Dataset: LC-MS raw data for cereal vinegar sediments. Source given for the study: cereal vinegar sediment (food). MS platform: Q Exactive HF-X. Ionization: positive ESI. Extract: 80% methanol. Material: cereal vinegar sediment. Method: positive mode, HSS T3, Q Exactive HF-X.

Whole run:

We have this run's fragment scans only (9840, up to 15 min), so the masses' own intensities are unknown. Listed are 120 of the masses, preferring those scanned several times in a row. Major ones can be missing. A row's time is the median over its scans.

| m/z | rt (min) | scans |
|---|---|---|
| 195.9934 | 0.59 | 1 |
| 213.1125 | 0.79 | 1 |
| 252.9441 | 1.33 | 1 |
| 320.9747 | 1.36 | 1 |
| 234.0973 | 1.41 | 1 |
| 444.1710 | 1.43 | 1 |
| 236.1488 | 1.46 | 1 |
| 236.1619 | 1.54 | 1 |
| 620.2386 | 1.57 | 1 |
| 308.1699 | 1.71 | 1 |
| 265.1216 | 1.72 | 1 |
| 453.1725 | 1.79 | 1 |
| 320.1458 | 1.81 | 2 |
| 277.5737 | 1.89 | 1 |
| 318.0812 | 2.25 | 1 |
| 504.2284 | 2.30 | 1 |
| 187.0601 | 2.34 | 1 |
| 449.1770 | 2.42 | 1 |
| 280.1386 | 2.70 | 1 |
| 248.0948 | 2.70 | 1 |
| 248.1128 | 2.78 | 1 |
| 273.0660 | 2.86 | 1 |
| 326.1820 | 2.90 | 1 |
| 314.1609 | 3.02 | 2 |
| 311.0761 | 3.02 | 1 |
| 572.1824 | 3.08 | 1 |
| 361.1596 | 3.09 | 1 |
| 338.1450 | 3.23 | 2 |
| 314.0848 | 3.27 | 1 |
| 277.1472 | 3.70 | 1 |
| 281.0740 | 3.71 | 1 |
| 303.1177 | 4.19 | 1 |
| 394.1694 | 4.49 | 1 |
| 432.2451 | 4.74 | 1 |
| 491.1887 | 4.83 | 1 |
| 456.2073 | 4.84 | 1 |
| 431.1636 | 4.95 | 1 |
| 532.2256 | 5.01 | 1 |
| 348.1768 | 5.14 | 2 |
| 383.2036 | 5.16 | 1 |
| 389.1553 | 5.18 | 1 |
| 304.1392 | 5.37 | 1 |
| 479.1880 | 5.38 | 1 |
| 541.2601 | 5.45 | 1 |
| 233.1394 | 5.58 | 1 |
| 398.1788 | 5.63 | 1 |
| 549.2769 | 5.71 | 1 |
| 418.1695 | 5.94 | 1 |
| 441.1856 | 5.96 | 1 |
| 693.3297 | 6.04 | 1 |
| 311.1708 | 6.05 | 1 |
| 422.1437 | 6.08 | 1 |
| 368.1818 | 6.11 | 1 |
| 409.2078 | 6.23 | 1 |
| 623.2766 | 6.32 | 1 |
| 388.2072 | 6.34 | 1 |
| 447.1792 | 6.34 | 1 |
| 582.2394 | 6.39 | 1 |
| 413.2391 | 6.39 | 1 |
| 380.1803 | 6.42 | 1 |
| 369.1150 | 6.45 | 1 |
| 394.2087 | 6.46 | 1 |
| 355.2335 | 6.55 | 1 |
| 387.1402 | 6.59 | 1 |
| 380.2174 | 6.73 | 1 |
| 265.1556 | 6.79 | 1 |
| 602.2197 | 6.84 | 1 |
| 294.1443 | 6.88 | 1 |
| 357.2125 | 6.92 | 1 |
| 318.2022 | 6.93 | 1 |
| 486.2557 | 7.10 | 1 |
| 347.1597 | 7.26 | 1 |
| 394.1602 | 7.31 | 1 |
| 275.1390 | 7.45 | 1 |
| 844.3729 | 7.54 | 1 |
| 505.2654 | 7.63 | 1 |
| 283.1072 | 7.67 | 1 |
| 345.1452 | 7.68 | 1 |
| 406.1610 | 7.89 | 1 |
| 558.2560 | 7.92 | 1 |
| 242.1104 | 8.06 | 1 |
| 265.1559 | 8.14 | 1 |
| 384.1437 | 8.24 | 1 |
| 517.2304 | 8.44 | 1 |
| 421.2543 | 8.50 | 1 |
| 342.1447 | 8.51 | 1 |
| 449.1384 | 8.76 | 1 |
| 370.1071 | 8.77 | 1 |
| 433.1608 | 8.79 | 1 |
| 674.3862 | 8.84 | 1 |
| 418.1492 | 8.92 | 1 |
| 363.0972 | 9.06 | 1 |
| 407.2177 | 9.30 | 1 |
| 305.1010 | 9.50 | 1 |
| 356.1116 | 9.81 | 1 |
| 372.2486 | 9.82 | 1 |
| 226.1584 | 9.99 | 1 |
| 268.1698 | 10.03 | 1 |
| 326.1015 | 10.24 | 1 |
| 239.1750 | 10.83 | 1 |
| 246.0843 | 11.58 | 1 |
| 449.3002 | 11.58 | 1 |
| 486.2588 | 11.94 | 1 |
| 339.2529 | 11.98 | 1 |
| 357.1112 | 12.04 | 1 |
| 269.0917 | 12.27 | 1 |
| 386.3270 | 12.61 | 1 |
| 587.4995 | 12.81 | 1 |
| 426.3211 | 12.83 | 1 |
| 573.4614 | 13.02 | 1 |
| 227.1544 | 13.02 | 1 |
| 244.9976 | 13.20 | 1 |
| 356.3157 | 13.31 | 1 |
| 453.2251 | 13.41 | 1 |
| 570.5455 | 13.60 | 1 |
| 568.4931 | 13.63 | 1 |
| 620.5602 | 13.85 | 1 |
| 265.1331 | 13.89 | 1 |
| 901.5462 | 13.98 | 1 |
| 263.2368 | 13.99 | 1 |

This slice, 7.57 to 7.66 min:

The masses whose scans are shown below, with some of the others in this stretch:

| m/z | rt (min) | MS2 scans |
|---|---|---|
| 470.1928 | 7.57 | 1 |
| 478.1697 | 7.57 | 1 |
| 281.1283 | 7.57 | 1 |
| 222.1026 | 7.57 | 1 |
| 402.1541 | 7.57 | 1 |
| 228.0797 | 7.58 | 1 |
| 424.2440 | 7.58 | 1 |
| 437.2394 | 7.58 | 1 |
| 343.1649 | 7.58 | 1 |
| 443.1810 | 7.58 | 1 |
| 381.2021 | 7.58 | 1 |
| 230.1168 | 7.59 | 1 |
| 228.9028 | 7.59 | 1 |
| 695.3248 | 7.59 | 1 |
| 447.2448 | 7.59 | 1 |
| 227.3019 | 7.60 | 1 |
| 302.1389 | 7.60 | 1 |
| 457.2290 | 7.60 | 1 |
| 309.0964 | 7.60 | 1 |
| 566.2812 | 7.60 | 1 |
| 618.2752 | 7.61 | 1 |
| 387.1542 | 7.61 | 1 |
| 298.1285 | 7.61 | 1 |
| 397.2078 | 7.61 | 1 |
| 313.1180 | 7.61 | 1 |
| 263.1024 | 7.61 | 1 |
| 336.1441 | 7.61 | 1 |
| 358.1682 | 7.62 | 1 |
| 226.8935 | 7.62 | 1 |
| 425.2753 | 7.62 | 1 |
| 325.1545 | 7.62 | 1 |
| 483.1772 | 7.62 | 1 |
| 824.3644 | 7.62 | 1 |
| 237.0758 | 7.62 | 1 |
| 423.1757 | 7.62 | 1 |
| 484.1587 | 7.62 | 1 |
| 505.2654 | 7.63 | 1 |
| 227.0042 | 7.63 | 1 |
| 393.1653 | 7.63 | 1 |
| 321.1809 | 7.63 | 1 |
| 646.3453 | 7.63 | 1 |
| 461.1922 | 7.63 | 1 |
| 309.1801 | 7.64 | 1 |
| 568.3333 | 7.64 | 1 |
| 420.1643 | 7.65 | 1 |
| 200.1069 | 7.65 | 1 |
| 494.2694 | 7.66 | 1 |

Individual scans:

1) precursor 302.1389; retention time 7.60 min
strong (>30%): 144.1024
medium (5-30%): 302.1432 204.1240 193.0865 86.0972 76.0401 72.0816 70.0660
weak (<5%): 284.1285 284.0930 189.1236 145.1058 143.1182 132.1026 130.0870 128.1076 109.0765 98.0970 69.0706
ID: Ion formula probably C17H20NO4+. Confidence 0.53.
Peak assignments: 70.0660: C4H8N+ | 72.0816: C4H10N+ | 76.0401: C2H6NO2+ | 86.0972: C5H12N+ | 144.1024: C7H14NO2+ | 193.0865: C11H13O3+ | 302.1432: C17H20NO4+ (precursor)

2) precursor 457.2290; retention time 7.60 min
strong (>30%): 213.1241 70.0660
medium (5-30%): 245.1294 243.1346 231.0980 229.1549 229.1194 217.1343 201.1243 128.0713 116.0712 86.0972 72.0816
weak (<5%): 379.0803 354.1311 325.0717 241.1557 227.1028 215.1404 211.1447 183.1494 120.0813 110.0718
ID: Ion formula probably C20H33N4O8+. Confidence 0.56.
Peak assignments: 70.0660: C4H8N+ | 72.0816: C4H10N+ | 86.0972: C5H12N+ | 116.0712: C5H10NO2+ | 128.0713: C6H10NO2+ | 201.1243: C9H17N2O3+ | 213.1241: C10H17N2O3+ | 217.1343: C13H17N2O+ | 229.1194: C10H17N2O4+ | 229.1549: C11H21N2O3+ | 231.0980: C9H15N2O5+ | 243.1346: C11H19N2O4+ | 245.1294: C14H17N2O2+

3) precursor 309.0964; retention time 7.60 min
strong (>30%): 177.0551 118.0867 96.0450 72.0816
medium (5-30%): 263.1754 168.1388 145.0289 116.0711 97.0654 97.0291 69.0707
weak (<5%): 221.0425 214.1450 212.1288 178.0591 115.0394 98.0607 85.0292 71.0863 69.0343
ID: Neutral losses: C5H8O4 to 177.0551. By mass alone: 118.0867 C5H12NO2+, 116.0711 C5H10NO2+, 97.0654 C6H9O+, 97.0291 C5H5O2+, 96.0450 C5H6NO+, 72.0816 C4H10N+, 69.0707 C5H9+. No formula scored well. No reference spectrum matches.

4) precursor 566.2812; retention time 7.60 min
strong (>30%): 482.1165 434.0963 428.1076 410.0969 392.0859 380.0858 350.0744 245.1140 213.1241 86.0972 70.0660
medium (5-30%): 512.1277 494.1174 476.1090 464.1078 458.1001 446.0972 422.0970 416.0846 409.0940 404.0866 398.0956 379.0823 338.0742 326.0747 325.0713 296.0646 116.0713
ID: By mass alone: 116.0713 C5H10NO2+, 86.0972 C5H12N+, 70.0660 C4H8N+. No formula scored well. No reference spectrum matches.

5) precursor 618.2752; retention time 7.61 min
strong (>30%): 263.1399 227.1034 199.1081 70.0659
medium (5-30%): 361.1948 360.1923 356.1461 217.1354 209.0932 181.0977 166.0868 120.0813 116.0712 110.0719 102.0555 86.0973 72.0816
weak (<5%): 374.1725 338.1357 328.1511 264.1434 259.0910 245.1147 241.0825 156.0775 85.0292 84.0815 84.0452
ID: Likely formula C29H39N5O10 ([M+H]+, ion C29H40N5O10+). Confidence 0.93.
Peak assignments: 70.0659: C4H8N+ | 72.0816: C4H10N+ | 84.0452: C4H6NO+ | 86.0973: C5H12N+ | 102.0555: C4H8NO2+ | 110.0719: C5H8N3+ | 116.0712: C5H10NO2+ | 120.0813: C8H10N+ | 166.0868: C9H12NO2+ | 181.0977: C9H13N2O2+ | 199.1081: C9H15N2O3+ | 209.0932: C10H13N2O3+ | 217.1354: C13H17N2O+ | 227.1034: C10H15N2O4+ | 245.1147: C10H17N2O5+ | 263.1399: C14H19N2O3+ | 328.1511: C14H22N3O6+ | 356.1461: C15H22N3O7+ | 360.1923: C19H26N3O4+ | 361.1948: C11H29N4O9+

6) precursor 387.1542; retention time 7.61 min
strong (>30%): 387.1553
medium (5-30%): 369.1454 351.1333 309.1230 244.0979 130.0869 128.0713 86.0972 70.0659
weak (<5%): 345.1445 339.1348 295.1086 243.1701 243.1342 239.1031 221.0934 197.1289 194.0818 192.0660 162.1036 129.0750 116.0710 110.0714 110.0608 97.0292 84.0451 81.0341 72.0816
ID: Neutral losses: H2O to 369.1454, C2H2O to 345.1445. By mass alone: 162.1036 C9H12N3+, 130.0869 C6H12NO2+, 128.0713 C6H10NO2+, 116.0710 C5H10NO2+, 110.0714 C5H8N3+, 110.0608 C6H8NO+, 97.0292 C5H5O2+, 86.0972 C5H12N+, 84.0451 C4H6NO+, 81.0341 C5H5O+, 72.0816 C4H10N+, 70.0659 C4H8N+. Tentative formulas, best first: C20H23N2O6+ 0.47; C15H24ClN6O4+ 0.13. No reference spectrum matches.

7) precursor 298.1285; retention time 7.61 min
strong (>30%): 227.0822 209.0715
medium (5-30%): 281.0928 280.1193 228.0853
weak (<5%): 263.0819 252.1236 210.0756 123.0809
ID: Ion formula probably C14H20NO6+. A better scan would help confirm this. Much of the strong signal is not assigned to this ion.

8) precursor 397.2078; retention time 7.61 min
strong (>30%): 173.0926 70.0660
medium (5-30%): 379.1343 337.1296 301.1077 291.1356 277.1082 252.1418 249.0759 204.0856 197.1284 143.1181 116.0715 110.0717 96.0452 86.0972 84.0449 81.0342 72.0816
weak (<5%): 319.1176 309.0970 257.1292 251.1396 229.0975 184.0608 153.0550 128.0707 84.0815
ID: Likely formula C18H28N4O6 ([M+H]+, ion C18H29N4O6+). Confidence 0.91.
Peak assignments: 70.0660: C4H8N+ | 72.0816: C4H10N+ | 81.0342: C5H5O+ | 84.0449: C4H6NO+ | 86.0972: C5H12N+ | 96.0452: C5H6NO+ | 110.0717: C5H8N3+ | 116.0715: C5H10NO2+ | 128.0707: C6H10NO2+ | 143.1181: C7H15N2O+ | 153.0550: C8H9O3+ | 173.0926: C7H13N2O3+ | 184.0608: C8H10NO4+ | 197.1284: C10H17N2O2+ | 257.1292: C15H17N2O2+ | 277.1082: C15H17O5+ | 291.1356: C15H19N2O4+

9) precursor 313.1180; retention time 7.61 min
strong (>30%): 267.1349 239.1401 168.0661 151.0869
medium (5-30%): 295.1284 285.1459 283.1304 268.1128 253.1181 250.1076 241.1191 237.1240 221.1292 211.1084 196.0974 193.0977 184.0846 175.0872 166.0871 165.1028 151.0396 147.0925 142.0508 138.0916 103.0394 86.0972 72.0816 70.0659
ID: By mass alone: 168.0661 C8H10NO3+, 166.0871 C9H12NO2+, 165.1028 C9H13N2O+, 151.0869 C8H11N2O+, 147.0925 C9H11N2+, 142.0508 C6H8NO3+, 138.0916 C8H12NO+, 103.0394 C4H7O3+, 86.0972 C5H12N+, 72.0816 C4H10N+, 70.0659 C4H8N+. No formula scored well. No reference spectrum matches.

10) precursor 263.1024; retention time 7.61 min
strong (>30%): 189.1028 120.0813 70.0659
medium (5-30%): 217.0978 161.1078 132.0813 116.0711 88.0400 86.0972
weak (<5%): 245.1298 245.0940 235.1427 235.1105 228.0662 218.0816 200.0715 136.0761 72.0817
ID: Likely formula C13H14N2O4 ([M+H]+, ion C13H15N2O4+). Confidence 0.82. Class: Carboxylic acids and derivatives.
Peak assignments: 70.0659: C4H8N+ | 88.0400: C3H6NO2+ | 116.0711: C5H10NO2+ | 120.0813: C8H10N+ | 132.0813: C9H10N+ | 136.0761: C8H10NO+ | 161.1078: C10H13N2+ | 189.1028: C11H13N2O+ (C2H2O3 lost) | 217.0978: C12H13N2O2+ (CH2O2 lost) | 218.0816: C12H12NO3+ (CH3NO lost)

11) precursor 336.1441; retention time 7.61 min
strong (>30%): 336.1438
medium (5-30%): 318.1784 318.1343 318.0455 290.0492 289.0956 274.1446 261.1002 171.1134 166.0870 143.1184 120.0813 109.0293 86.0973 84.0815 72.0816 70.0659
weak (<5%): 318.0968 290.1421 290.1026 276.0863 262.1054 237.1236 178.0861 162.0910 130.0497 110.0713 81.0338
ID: Ion formula probably C17H22NO6+. Confidence 0.77.
Peak assignments: 70.0659: C4H8N+ | 72.0816: C4H10N+ | 81.0338: C5H5O+ | 84.0815: C5H10N+ | 86.0973: C5H12N+ | 109.0293: C6H5O2+ | 120.0813: C8H10N+ | 130.0497: C5H8NO3+ | 166.0870: C9H12NO2+ | 178.0861: C10H12NO2+ | 261.1002: C14H15NO4+• | 274.1446: C16H20NO3+ (CH2O3 lost) | 289.0956: C15H15NO5+• | 318.1343: C17H20NO5+ (H2O lost) | 336.1438: C17H22NO6+ (precursor)

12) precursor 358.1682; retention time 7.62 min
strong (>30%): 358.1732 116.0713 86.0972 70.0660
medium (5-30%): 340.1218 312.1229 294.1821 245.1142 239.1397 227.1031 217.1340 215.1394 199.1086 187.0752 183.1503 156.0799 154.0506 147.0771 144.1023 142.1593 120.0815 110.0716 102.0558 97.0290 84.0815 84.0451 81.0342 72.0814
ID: By mass alone: 154.0506 C7H8NO3+, 147.0771 C5H11N2O3+, 144.1023 C7H14NO2+, 142.1593 C9H20N+, 120.0815 C8H10N+, 116.0713 C5H10NO2+, 110.0716 C5H8N3+, 102.0558 C4H8NO2+, 97.0290 C5H5O2+, 86.0972 C5H12N+, 84.0815 C5H10N+, 84.0451 C4H6NO+, 81.0342 C5H5O+, 72.0814 C4H10N+, 70.0660 C4H8N+. No formula scored well. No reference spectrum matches.

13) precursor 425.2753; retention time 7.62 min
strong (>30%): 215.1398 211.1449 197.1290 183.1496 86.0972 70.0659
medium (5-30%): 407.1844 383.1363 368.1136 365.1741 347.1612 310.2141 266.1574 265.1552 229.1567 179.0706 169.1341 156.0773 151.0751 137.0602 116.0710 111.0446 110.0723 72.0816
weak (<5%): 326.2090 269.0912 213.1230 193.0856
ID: Likely formula C21H36N4O5 ([M+H]+, ion C21H37N4O5+). Confidence 1.00.
Peak assignments: 70.0659: C4H8N+ | 72.0816: C4H10N+ | 86.0972: C5H12N+ | 110.0723: C5H8N3+ | 111.0446: C6H7O2+ | 116.0710: C5H10NO2+ | 137.0602: C8H9O2+ | 156.0773: C6H10N3O2+ | 169.1341: C9H17N2O+ | 179.0706: C10H11O3+ | 183.1496: C10H19N2O+ | 197.1290: C10H17N2O2+ | 211.1449: C11H19N2O2+ | 215.1398: C10H19N2O3+ | 229.1567: C11H21N2O3+ | 265.1552: C14H21N2O3+ | 310.2141: C16H28N3O3+ | 326.2090: C16H28N3O4+ (C5H9NO lost)

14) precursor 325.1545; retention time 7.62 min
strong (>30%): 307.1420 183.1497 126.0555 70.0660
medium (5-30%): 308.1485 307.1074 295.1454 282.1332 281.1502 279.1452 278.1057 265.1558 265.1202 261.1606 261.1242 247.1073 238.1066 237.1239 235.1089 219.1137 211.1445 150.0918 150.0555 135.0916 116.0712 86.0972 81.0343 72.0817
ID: Ion formula probably C19H21N2O3+. Another ion of the same compound would help confirm this. Confidence 0.70.
Peak assignments: 70.0660: C4H8N+ | 72.0817: C4H10N+ | 81.0343: C5H5O+ | 86.0972: C5H12N+ | 116.0712: C5H10NO2+ | 126.0555: C6H8NO2+ | 135.0916: C8H11N2+ | 150.0555: C8H8NO2+ | 150.0918: C9H12NO+ | 219.1137: C12H15N2O2+ | 235.1089: C12H15N2O3+ (C7H6 lost) | 237.1239: C12H17N2O3+ (C7H4 lost) | 261.1242: C14H17N2O3+ (C5H4 lost) | 295.1454: C18H19N2O2+ (CH2O lost)

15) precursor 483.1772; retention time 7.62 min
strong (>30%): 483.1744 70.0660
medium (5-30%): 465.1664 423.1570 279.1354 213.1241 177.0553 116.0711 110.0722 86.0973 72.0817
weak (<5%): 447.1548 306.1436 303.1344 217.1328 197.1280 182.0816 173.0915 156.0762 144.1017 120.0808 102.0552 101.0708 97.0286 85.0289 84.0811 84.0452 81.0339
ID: By mass alone: 120.0808 C8H10N+, 116.0711 C5H10NO2+, 110.0722 C5H8N3+, 102.0552 C4H8NO2+, 97.0286 C5H5O2+, 86.0973 C5H12N+, 85.0289 C4H5O2+, 84.0811 C5H10N+, 84.0452 C4H6NO+, 81.0339 C5H5O+, 70.0660 C4H8N+. Tentative formulas, best first: C26H23N6O4+ 0.37. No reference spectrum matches.

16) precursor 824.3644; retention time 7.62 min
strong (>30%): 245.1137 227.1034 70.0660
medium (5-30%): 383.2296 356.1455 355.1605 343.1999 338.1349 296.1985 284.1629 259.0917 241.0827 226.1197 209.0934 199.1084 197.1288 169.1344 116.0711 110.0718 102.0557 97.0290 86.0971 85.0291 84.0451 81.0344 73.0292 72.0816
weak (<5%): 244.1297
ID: By mass alone: 169.1344 C9H17N2O+, 116.0711 C5H10NO2+, 110.0718 C5H8N3+, 102.0557 C4H8NO2+, 97.0290 C5H5O2+, 86.0971 C5H12N+, 85.0291 C4H5O2+, 84.0451 C4H6NO+, 73.0292 C3H5O2+, 72.0816 C4H10N+, 70.0660 C4H8N+. No formula scored well. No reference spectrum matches.

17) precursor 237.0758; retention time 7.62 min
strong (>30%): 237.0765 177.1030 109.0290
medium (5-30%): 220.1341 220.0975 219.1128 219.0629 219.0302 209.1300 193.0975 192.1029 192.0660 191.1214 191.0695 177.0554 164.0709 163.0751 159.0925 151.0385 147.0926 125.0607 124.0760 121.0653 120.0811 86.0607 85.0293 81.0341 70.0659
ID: Neutral losses: C2H4O2 to 177.0554, C2H2O3 to 163.0751. By mass alone: 125.0607 C7H9O2+, 121.0653 C8H9O+, 109.0290 C6H5O2+, 86.0607 C4H8NO+, 85.0293 C4H5O2+, 81.0341 C5H5O+, 70.0659 C4H8N+. No formula scored well. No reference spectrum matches.

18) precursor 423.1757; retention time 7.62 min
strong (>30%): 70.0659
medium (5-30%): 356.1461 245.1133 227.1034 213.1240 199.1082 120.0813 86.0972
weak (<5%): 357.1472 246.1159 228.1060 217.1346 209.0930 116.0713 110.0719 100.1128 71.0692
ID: By mass alone: 120.0813 C8H10N+, 86.0972 C5H12N+, 70.0659 C4H8N+. No formula scored well. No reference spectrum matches.

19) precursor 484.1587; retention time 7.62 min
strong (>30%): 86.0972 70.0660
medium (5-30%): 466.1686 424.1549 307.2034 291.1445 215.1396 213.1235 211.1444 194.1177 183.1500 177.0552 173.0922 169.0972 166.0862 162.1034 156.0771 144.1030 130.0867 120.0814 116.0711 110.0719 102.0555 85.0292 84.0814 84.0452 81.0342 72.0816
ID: By mass alone: 162.1034 C9H12N3+, 156.0771 C6H10N3O2+, 144.1030 C7H14NO2+, 130.0867 C6H12NO2+, 120.0814 C8H10N+, 116.0711 C5H10NO2+, 110.0719 C5H8N3+, 102.0555 C4H8NO2+, 86.0972 C5H12N+, 85.0292 C4H5O2+, 84.0814 C5H10N+, 84.0452 C4H6NO+, 81.0342 C5H5O+, 72.0816 C4H10N+, 70.0660 C4H8N+. No formula scored well. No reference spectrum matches.

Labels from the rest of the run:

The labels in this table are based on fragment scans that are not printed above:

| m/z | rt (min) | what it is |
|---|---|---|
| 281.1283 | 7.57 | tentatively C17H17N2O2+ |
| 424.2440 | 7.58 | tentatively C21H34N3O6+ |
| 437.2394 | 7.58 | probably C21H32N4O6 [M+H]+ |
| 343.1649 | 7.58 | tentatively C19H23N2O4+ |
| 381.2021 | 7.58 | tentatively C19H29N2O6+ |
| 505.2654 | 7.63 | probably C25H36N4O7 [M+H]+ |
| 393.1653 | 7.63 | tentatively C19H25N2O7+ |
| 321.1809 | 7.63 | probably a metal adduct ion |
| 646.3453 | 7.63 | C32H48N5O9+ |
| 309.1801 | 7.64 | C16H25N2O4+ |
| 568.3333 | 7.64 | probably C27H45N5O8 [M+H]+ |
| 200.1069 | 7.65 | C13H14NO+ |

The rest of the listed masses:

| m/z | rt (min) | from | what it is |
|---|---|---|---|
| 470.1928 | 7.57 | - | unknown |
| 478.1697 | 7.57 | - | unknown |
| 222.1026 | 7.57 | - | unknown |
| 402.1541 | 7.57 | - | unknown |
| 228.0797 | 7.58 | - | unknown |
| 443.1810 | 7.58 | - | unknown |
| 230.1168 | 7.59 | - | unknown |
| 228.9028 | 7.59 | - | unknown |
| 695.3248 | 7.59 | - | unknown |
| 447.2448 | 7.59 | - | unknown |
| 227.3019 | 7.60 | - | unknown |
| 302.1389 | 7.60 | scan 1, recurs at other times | tentatively C17H20NO4+ (perhaps background, or a peak's tail) |
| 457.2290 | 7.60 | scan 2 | tentatively C20H33N4O8+ |
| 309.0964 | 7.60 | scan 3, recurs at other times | unknown (perhaps background, or a peak's tail) |
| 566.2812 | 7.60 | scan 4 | unknown |
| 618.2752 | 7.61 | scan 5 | probably C29H39N5O10 [M+H]+ |
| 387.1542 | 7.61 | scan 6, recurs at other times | unknown (perhaps background, or a peak's tail) |
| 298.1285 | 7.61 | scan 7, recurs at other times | tentatively C14H20NO6+ (the spectrum may be mixed) (perhaps background, or a peak's tail) |
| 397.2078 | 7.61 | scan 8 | probably C18H28N4O6 [M+H]+ |
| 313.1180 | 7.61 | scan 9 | unknown |
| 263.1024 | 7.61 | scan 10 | probably C13H14N2O4 [M+H]+ |
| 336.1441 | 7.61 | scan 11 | tentatively C17H22NO6+ |
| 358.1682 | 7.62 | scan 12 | unknown |
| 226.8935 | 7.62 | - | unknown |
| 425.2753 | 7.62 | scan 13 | probably C21H36N4O5 [M+H]+ |
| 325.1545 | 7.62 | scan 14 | tentatively C19H21N2O3+ |
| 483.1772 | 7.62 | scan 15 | unknown |
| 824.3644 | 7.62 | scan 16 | unknown |
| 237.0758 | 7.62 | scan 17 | unknown |
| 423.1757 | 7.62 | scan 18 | unknown |
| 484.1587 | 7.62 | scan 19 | unknown |
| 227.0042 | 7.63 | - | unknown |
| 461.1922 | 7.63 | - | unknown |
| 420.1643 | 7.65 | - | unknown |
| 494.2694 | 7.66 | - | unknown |